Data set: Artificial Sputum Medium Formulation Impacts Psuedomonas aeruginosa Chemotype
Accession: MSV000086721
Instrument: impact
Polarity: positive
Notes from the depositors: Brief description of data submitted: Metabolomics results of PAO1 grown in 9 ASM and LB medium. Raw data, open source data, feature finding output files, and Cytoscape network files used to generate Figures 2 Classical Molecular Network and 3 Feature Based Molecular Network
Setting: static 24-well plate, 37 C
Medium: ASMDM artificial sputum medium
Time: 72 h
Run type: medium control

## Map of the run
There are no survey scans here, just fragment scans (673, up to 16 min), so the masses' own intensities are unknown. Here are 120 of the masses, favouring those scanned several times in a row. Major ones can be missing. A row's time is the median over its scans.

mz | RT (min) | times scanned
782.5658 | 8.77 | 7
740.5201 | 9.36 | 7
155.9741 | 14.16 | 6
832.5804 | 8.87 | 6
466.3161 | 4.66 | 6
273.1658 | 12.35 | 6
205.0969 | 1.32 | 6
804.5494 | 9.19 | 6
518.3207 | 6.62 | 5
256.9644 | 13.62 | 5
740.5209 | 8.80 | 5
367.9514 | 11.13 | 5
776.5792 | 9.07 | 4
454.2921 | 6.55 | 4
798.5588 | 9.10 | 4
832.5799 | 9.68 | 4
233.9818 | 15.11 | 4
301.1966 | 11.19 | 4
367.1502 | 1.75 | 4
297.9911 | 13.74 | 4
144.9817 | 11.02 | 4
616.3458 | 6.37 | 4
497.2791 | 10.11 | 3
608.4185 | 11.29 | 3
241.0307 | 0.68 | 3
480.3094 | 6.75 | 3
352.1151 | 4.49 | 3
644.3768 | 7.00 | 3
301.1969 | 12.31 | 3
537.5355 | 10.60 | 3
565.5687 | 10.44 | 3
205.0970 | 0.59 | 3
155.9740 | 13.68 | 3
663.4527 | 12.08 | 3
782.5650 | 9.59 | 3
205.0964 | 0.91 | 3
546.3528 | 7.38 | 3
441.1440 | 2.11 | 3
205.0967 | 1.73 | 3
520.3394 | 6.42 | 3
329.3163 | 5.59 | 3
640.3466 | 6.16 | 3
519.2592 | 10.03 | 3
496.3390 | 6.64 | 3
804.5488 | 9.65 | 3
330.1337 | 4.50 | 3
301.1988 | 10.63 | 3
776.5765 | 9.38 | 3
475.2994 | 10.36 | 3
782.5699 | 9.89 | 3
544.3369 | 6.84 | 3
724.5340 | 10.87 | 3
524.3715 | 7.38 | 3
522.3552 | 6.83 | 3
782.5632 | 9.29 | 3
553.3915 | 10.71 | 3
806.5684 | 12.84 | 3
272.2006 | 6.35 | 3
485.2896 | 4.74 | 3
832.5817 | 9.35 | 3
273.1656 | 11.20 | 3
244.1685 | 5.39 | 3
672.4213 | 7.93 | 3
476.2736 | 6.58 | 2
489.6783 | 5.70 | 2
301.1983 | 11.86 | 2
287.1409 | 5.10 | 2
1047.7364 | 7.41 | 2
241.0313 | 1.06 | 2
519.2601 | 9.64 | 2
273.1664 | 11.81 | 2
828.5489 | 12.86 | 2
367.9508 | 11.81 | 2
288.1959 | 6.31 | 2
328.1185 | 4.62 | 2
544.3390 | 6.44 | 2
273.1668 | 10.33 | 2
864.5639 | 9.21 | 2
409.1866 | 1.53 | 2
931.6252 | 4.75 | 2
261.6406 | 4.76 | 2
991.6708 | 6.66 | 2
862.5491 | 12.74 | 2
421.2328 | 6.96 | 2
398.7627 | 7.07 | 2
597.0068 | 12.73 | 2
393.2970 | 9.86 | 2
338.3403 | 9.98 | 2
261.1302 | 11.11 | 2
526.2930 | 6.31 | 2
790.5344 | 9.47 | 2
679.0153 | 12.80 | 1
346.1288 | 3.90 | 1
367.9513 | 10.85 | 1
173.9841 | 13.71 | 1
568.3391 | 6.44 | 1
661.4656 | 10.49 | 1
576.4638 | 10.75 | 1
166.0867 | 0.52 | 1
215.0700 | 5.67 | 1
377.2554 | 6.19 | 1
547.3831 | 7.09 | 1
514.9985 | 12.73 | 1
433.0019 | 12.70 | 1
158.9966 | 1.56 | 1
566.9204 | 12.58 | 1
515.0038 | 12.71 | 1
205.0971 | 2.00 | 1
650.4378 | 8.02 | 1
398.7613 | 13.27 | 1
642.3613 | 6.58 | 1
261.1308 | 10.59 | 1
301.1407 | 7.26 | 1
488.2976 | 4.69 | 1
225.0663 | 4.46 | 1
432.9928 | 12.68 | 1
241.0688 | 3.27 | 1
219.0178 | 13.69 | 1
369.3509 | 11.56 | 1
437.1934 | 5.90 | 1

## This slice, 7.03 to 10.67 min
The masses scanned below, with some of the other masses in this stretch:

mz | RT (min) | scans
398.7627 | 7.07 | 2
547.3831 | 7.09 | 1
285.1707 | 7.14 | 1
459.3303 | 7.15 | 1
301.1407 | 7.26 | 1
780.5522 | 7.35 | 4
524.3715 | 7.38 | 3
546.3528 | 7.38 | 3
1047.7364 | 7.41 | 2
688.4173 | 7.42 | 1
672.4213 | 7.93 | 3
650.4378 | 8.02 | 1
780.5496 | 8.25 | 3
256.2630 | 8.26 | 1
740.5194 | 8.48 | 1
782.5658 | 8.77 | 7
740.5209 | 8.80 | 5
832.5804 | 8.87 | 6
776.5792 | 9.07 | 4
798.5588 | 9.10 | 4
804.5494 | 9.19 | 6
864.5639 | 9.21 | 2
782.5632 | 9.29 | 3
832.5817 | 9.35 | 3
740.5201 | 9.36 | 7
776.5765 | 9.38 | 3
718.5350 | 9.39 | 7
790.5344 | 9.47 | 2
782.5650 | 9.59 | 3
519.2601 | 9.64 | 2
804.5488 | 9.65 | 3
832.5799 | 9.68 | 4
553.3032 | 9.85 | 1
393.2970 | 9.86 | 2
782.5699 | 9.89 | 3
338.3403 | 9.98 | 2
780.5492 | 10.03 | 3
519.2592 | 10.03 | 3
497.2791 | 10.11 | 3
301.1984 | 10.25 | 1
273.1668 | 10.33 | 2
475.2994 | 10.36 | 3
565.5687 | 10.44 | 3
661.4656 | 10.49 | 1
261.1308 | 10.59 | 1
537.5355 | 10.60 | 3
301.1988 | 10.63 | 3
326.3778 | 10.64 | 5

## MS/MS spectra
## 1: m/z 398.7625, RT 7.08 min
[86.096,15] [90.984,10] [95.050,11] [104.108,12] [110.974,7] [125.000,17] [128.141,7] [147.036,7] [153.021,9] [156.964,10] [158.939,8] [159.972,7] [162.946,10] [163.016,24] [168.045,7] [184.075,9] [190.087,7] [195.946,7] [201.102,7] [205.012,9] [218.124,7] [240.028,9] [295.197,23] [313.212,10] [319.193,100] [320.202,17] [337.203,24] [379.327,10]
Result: Unassigned.

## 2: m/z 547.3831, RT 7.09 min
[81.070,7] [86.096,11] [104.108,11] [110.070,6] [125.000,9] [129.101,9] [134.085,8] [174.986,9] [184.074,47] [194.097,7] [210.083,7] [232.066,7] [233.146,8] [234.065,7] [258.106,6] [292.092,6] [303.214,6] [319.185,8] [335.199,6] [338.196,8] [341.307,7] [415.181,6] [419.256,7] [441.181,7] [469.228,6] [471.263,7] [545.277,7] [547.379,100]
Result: Unknown.

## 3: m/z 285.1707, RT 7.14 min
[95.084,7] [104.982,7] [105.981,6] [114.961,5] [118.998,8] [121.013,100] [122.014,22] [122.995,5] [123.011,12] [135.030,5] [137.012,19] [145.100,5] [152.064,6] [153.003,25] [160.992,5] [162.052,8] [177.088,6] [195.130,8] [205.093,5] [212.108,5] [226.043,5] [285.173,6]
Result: Ranked ion formulas (unconfirmed): C15H25O5+, score 0.10.

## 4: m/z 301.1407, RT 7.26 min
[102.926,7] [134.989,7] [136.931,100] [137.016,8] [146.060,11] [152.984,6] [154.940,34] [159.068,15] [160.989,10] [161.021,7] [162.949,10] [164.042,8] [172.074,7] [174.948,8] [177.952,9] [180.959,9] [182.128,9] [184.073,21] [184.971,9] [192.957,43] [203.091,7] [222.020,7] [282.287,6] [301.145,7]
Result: The ion is C16H22NaO4+. Another ion of the same compound would help confirm this.

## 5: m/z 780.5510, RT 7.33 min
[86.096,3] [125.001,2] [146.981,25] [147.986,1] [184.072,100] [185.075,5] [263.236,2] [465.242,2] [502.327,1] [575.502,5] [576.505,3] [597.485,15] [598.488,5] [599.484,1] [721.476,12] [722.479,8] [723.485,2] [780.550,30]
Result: Best ion formula, uncertain: C42H80NNaO8P+. (p = 0.62). Class: Glycerophospholipids.
Assigned peaks: 780.550 precursor; 721.476 C39H71NaO8P+; 146.981 C2H5NaO4P+

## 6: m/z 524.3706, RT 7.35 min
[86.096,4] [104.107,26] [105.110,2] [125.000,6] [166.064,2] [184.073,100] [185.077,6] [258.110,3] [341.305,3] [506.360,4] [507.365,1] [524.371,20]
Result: Fragments are those of a lysophosphatidylcholine. Mass fits LPC 18:0, C26H54NO7P, as [M+H]+.
Assigned peaks: 524.371 precursor; 506.360 C26H53NO6P+; 184.073 C5H15NO4P+; 125.000 C2H6O4P+; 104.107 C5H14NO+; 86.096 C5H12N+

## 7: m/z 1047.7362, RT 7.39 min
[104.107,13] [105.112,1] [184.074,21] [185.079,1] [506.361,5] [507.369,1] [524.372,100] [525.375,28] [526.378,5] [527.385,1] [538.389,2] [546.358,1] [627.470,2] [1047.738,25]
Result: Elutes with scan 6, and the two masses fit one molecule, C26H54NO7P, as [M+H]+ there and [2M+H]+ here. So this ion is probably C52H109N2O14P2+.

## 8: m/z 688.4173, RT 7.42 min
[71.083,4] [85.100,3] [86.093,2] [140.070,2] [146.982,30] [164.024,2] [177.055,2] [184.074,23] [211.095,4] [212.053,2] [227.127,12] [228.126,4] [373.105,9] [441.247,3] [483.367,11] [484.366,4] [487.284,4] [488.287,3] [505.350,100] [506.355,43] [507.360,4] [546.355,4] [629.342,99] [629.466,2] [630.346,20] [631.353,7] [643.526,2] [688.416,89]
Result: A weak lead: PC 25:1;O2, C33H64NO10P, [M+Na]+. (p = 0.65).
Assigned peaks: 688.416 precursor; 629.342 C30H55NaO10P+; 227.127 C12H19O4+; 146.982 C2H5NaO4P+

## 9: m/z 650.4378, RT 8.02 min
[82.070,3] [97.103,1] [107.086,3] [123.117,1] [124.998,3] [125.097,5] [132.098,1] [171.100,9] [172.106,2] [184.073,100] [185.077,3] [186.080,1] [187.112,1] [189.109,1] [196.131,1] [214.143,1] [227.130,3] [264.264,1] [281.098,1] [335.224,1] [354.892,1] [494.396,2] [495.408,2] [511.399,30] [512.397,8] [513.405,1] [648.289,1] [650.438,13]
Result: Ion C33H65NO9P+, likely [M+H]+ of C33H64NO9P; structure open. (p = 0.74). Class: Glycerophospholipids.
Assigned peaks: 650.438 precursor; 511.399 C30H55O6+; 184.073 C5H15NO4P+; 125.097 C8H13O+

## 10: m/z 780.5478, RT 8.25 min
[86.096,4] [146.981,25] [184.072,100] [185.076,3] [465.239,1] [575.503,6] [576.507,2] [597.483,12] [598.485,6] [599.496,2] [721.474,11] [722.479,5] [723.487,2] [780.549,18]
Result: Best ion formula, uncertain: C42H80NNaO8P+. (p = 0.62). Class: Glycerophospholipids.
Assigned peaks: 780.549 precursor; 721.474 C39H71NaO8P+; 146.981 C2H5NaO4P+

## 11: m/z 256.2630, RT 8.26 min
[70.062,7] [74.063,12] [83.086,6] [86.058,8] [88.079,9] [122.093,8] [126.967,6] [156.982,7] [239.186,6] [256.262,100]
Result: Best ion formula, uncertain: C16H34NO+.

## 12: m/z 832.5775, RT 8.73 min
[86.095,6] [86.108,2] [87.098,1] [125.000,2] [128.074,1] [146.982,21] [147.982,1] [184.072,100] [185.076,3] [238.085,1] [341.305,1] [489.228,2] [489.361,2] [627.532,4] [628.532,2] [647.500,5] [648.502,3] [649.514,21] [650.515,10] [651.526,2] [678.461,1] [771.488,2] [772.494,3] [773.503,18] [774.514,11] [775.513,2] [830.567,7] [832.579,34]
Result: Best ion formula, uncertain: C46H84NNaO8P+. (p = 0.61). Class: Glycerophospholipids.
Assigned peaks: 832.579 precursor; 774.514 C43H76NaO8P+•; 773.503 C43H75NaO8P+; 146.982 C2H5NaO4P+

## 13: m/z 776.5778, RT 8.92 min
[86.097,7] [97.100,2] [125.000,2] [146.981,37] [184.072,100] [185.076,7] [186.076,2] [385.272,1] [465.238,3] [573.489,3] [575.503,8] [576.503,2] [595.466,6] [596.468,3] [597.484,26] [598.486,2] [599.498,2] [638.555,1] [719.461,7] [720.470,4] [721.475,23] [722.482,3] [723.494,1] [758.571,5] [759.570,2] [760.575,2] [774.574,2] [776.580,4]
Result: Best ion formula, uncertain: C42H83NO9P+. (p = 0.62).
Assigned peaks: 758.571 C42H81NO8P+; 595.466 C32H68O7P+; 575.503 C37H67O4+; 184.072 C5H15NO4P+; 86.097 C5H12N+

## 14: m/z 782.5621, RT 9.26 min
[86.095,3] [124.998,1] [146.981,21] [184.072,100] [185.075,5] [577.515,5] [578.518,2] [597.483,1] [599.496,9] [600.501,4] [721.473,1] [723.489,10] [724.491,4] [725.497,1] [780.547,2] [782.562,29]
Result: Best ion formula, uncertain: C42H82NNaO8P+. (p = 0.64). Class: Glycerophospholipids.
Assigned peaks: 782.562 precursor; 723.489 C39H73NaO8P+; 146.981 C2H5NaO4P+

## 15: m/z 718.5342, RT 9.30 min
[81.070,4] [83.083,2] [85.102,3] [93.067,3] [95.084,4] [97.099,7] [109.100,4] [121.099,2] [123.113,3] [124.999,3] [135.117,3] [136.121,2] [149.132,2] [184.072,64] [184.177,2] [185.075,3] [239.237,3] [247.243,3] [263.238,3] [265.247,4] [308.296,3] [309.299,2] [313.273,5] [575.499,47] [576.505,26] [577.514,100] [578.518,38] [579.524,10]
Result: The ion is C39H77NO8P+. (p = 0.99).
Assigned peaks: 575.499 C37H67O4+; 313.273 C19H37O3+; 184.072 C5H15NO4P+; 95.084 C7H11+

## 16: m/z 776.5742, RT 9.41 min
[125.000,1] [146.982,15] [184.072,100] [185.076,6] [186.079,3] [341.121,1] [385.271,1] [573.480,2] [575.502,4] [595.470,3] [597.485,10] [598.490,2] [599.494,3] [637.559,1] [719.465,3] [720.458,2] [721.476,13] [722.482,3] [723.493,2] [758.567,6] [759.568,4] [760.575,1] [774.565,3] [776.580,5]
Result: Best ion formula, uncertain: C42H83NO9P+. (p = 0.62). Class: Glycerophospholipids.
Assigned peaks: 776.580 precursor; 758.567 C42H81NO8P+; 575.502 C37H67O4+; 184.072 C5H15NO4P+

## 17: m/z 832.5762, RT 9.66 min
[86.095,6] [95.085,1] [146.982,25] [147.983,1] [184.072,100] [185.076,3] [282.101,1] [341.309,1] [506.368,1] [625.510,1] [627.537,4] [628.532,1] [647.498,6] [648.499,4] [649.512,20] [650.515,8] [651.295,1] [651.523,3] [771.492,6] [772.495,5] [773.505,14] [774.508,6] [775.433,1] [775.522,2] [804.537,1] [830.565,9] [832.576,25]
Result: Best ion formula, uncertain: C46H82NNaO8P+. What was isolated is the M+2 isotope of that ion. (p = 0.60)

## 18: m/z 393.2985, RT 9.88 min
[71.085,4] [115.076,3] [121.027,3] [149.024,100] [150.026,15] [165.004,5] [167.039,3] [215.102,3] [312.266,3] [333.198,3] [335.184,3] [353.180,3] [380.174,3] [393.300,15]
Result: Best ion formula, uncertain: C22H42NaO4+. A better scan would help confirm this.

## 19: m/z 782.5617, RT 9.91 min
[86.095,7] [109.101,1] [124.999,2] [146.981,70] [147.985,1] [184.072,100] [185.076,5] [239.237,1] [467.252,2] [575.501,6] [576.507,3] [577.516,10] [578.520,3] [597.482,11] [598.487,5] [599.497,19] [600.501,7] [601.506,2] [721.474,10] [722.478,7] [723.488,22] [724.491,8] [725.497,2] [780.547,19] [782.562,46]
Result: Best ion formula, uncertain: C42H82NNaO8P+. (p = 0.64).
Assigned peaks: 782.562 precursor; 723.488 C39H73NaO8P+; 146.981 C2H5NaO4P+; 86.095 C5H12N+

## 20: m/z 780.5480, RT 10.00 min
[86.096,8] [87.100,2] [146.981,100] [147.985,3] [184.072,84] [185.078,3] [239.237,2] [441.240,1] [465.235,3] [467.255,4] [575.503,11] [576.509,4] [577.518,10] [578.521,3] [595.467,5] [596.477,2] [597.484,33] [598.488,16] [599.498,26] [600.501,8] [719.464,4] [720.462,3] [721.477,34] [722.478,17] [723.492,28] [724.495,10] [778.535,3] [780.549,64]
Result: Ion C42H80NNaO8P+, likely [M+Na]+ of C42H80NO8P; structure open. (p = 0.72). Class: Glycerophospholipids.
Assigned peaks: 780.549 precursor; 723.492 C39H73NaO8P+; 721.477 C39H71NaO8P+; 599.498 C37H68NaO4+; 146.981 C2H5NaO4P+; 86.096 C5H12N+

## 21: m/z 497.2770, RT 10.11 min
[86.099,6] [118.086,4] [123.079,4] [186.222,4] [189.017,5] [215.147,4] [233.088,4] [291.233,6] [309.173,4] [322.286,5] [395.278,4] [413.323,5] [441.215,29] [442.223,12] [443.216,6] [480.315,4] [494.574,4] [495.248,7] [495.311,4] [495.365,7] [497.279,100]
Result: Best ion formula, uncertain: C24H41N4O5S+. A better scan would help confirm this. (p = 0.72).
Assigned peaks: 497.279 precursor; 442.223 C20H34N4O5S+•; 441.215 C20H33N4O5S+; 291.233 C19H31O2+; 233.088 C7H13N4O5+; 215.147 C12H23OS+; 186.222 C12H28N+; 123.079 C6H9N3+•; 118.086 C5H12NO2+
Possible structures for C24H40N4O5S [M+H]+ (probability): Cc1c(C)c(S(=O)(=O)NC(N)=NCCCC(N)C(=O)OC(C)(C)C)c(C)c2c1OC(C)(C)CC2 35%; Cc1c(C)c(S(=O)(=O)NC(N)=NCCCCNC(=O)OC(C)(C)C)c(C)c2c1OC(C)(C)CC2 4%; not listed 61%

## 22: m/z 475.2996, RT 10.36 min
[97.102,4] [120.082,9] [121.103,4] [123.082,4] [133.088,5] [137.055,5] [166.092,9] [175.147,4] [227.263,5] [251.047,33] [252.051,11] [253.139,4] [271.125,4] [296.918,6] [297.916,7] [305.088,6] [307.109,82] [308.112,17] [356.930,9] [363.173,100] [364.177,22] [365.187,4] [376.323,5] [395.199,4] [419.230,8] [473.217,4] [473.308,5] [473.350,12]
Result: Ion C28H44O4P+, likely [M+H]+ of C28H43O4P; structure open. (p = 0.86). Class: Organic phosphoric acids and derivatives.
Assigned peaks: 365.187 C20H30O4P+; 363.173 C20H28O4P+; 307.109 C16H20O4P+; 251.047 C12H12O4P+; 175.147 C13H19+

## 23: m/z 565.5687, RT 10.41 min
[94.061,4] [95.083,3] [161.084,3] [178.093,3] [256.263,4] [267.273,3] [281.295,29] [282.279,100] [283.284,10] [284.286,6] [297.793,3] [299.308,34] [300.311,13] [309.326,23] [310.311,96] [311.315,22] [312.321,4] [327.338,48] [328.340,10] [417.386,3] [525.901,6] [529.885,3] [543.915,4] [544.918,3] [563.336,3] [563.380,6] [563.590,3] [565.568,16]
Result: [M+H]+ of C36H72N2O2; probably N-[2-(hexadecanoylamino)ethyl]octadecanamide, CCCCCCCCCCCCCCCCCC(=O)NCCNC(=O)CCCCCCCCCCCCCCC or a near isomer. (p = 0.71).
Assigned peaks: 565.568 precursor; 327.338 C20H43N2O+; 310.311 C20H40NO+; 309.326 C20H41N2+; 282.279 C18H36NO+; 281.295 C18H37N2+

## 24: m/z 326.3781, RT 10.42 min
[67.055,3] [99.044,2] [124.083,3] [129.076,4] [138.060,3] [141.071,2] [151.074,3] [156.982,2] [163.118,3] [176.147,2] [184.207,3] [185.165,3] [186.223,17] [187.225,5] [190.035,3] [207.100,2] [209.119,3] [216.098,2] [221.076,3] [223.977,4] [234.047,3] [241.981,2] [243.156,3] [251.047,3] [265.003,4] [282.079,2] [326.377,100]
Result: Best ion formula, uncertain: C22H48N+.

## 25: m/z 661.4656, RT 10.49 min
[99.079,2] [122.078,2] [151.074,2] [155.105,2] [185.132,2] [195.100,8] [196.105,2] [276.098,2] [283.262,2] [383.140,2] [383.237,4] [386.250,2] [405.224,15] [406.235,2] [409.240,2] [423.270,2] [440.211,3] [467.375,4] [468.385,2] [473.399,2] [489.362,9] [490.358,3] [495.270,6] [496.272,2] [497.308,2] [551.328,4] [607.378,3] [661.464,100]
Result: Best ion formula, uncertain: C37H66NaO8+. A better scan would help confirm this.

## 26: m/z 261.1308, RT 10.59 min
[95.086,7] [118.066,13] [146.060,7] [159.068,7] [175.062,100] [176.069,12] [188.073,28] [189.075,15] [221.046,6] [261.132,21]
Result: Unknown.

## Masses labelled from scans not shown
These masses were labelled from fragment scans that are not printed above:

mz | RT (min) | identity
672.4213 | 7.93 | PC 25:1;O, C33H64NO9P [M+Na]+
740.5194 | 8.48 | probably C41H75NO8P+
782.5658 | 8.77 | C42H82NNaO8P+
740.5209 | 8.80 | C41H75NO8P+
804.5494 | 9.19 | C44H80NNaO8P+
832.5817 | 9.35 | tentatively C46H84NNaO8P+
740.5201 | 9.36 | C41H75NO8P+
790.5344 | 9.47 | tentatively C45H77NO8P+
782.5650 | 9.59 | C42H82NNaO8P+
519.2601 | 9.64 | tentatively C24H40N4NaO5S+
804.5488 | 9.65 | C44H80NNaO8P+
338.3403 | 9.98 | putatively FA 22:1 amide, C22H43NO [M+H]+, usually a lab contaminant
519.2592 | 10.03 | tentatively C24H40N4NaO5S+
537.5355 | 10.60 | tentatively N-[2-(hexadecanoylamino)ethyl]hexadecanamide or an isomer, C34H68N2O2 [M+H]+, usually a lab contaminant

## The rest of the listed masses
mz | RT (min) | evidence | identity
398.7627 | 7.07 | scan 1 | no label
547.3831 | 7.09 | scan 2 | no label
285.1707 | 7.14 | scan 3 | no label
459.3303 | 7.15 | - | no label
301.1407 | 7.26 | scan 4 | probably C16H22NaO4+
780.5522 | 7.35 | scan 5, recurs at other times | tentatively C42H80NNaO8P+ (perhaps background, or a peak's tail)
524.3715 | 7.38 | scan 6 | LPC 18:0, C26H54NO7P [M+H]+
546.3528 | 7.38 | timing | probably [M+Na]+ of the molecule that gives 524.3715 (LPC 18:0)
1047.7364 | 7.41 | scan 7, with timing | probably [2M+H]+ of the molecule that gives 524.3715 (LPC 18:0)
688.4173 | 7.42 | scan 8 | tentatively PC 25:1;O2, C33H64NO10P [M+Na]+
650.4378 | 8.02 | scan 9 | probably C33H64NO9P [M+H]+
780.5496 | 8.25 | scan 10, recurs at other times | tentatively C42H80NNaO8P+ (perhaps background, or a peak's tail)
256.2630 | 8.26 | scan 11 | tentatively C16H34NO+
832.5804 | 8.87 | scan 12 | tentatively C46H84NNaO8P+
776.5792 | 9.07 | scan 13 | tentatively C42H83NO9P+
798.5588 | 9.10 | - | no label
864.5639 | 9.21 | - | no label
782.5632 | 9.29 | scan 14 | tentatively C42H82NNaO8P+
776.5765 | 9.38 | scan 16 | tentatively C42H83NO9P+
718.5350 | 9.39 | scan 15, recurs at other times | C39H77NO8P+ (perhaps background, or a peak's tail)
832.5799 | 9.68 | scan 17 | perhaps an isotope peak of C46H82NNaO8P+
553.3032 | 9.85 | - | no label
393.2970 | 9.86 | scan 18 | tentatively C22H42NaO4+
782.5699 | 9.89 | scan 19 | tentatively C42H82NNaO8P+
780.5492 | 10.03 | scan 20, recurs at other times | probably C42H80NO8P [M+Na]+ (perhaps background, or a peak's tail)
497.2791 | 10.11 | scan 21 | tentatively C24H41N4O5S+
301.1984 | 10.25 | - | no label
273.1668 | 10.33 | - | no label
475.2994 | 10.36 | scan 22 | probably C28H43O4P [M+H]+
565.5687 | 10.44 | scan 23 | likely N-[2-(hexadecanoylamino)ethyl]octadecanamide or an isomer, C36H72N2O2 [M+H]+, usually a lab contaminant
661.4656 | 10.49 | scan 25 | tentatively C37H66NaO8+
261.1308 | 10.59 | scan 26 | no label
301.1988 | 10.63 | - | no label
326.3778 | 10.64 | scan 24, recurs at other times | tentatively C22H48N+ (perhaps background, or a peak's tail)

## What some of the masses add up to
- At 7.38 min, 3 masses probably come from one molecule, LPC 18:0 (C26H54NO7P): 524.3715 [M+H]+, 546.3528 [M+Na]+ and 1047.7364 [2M+H]+.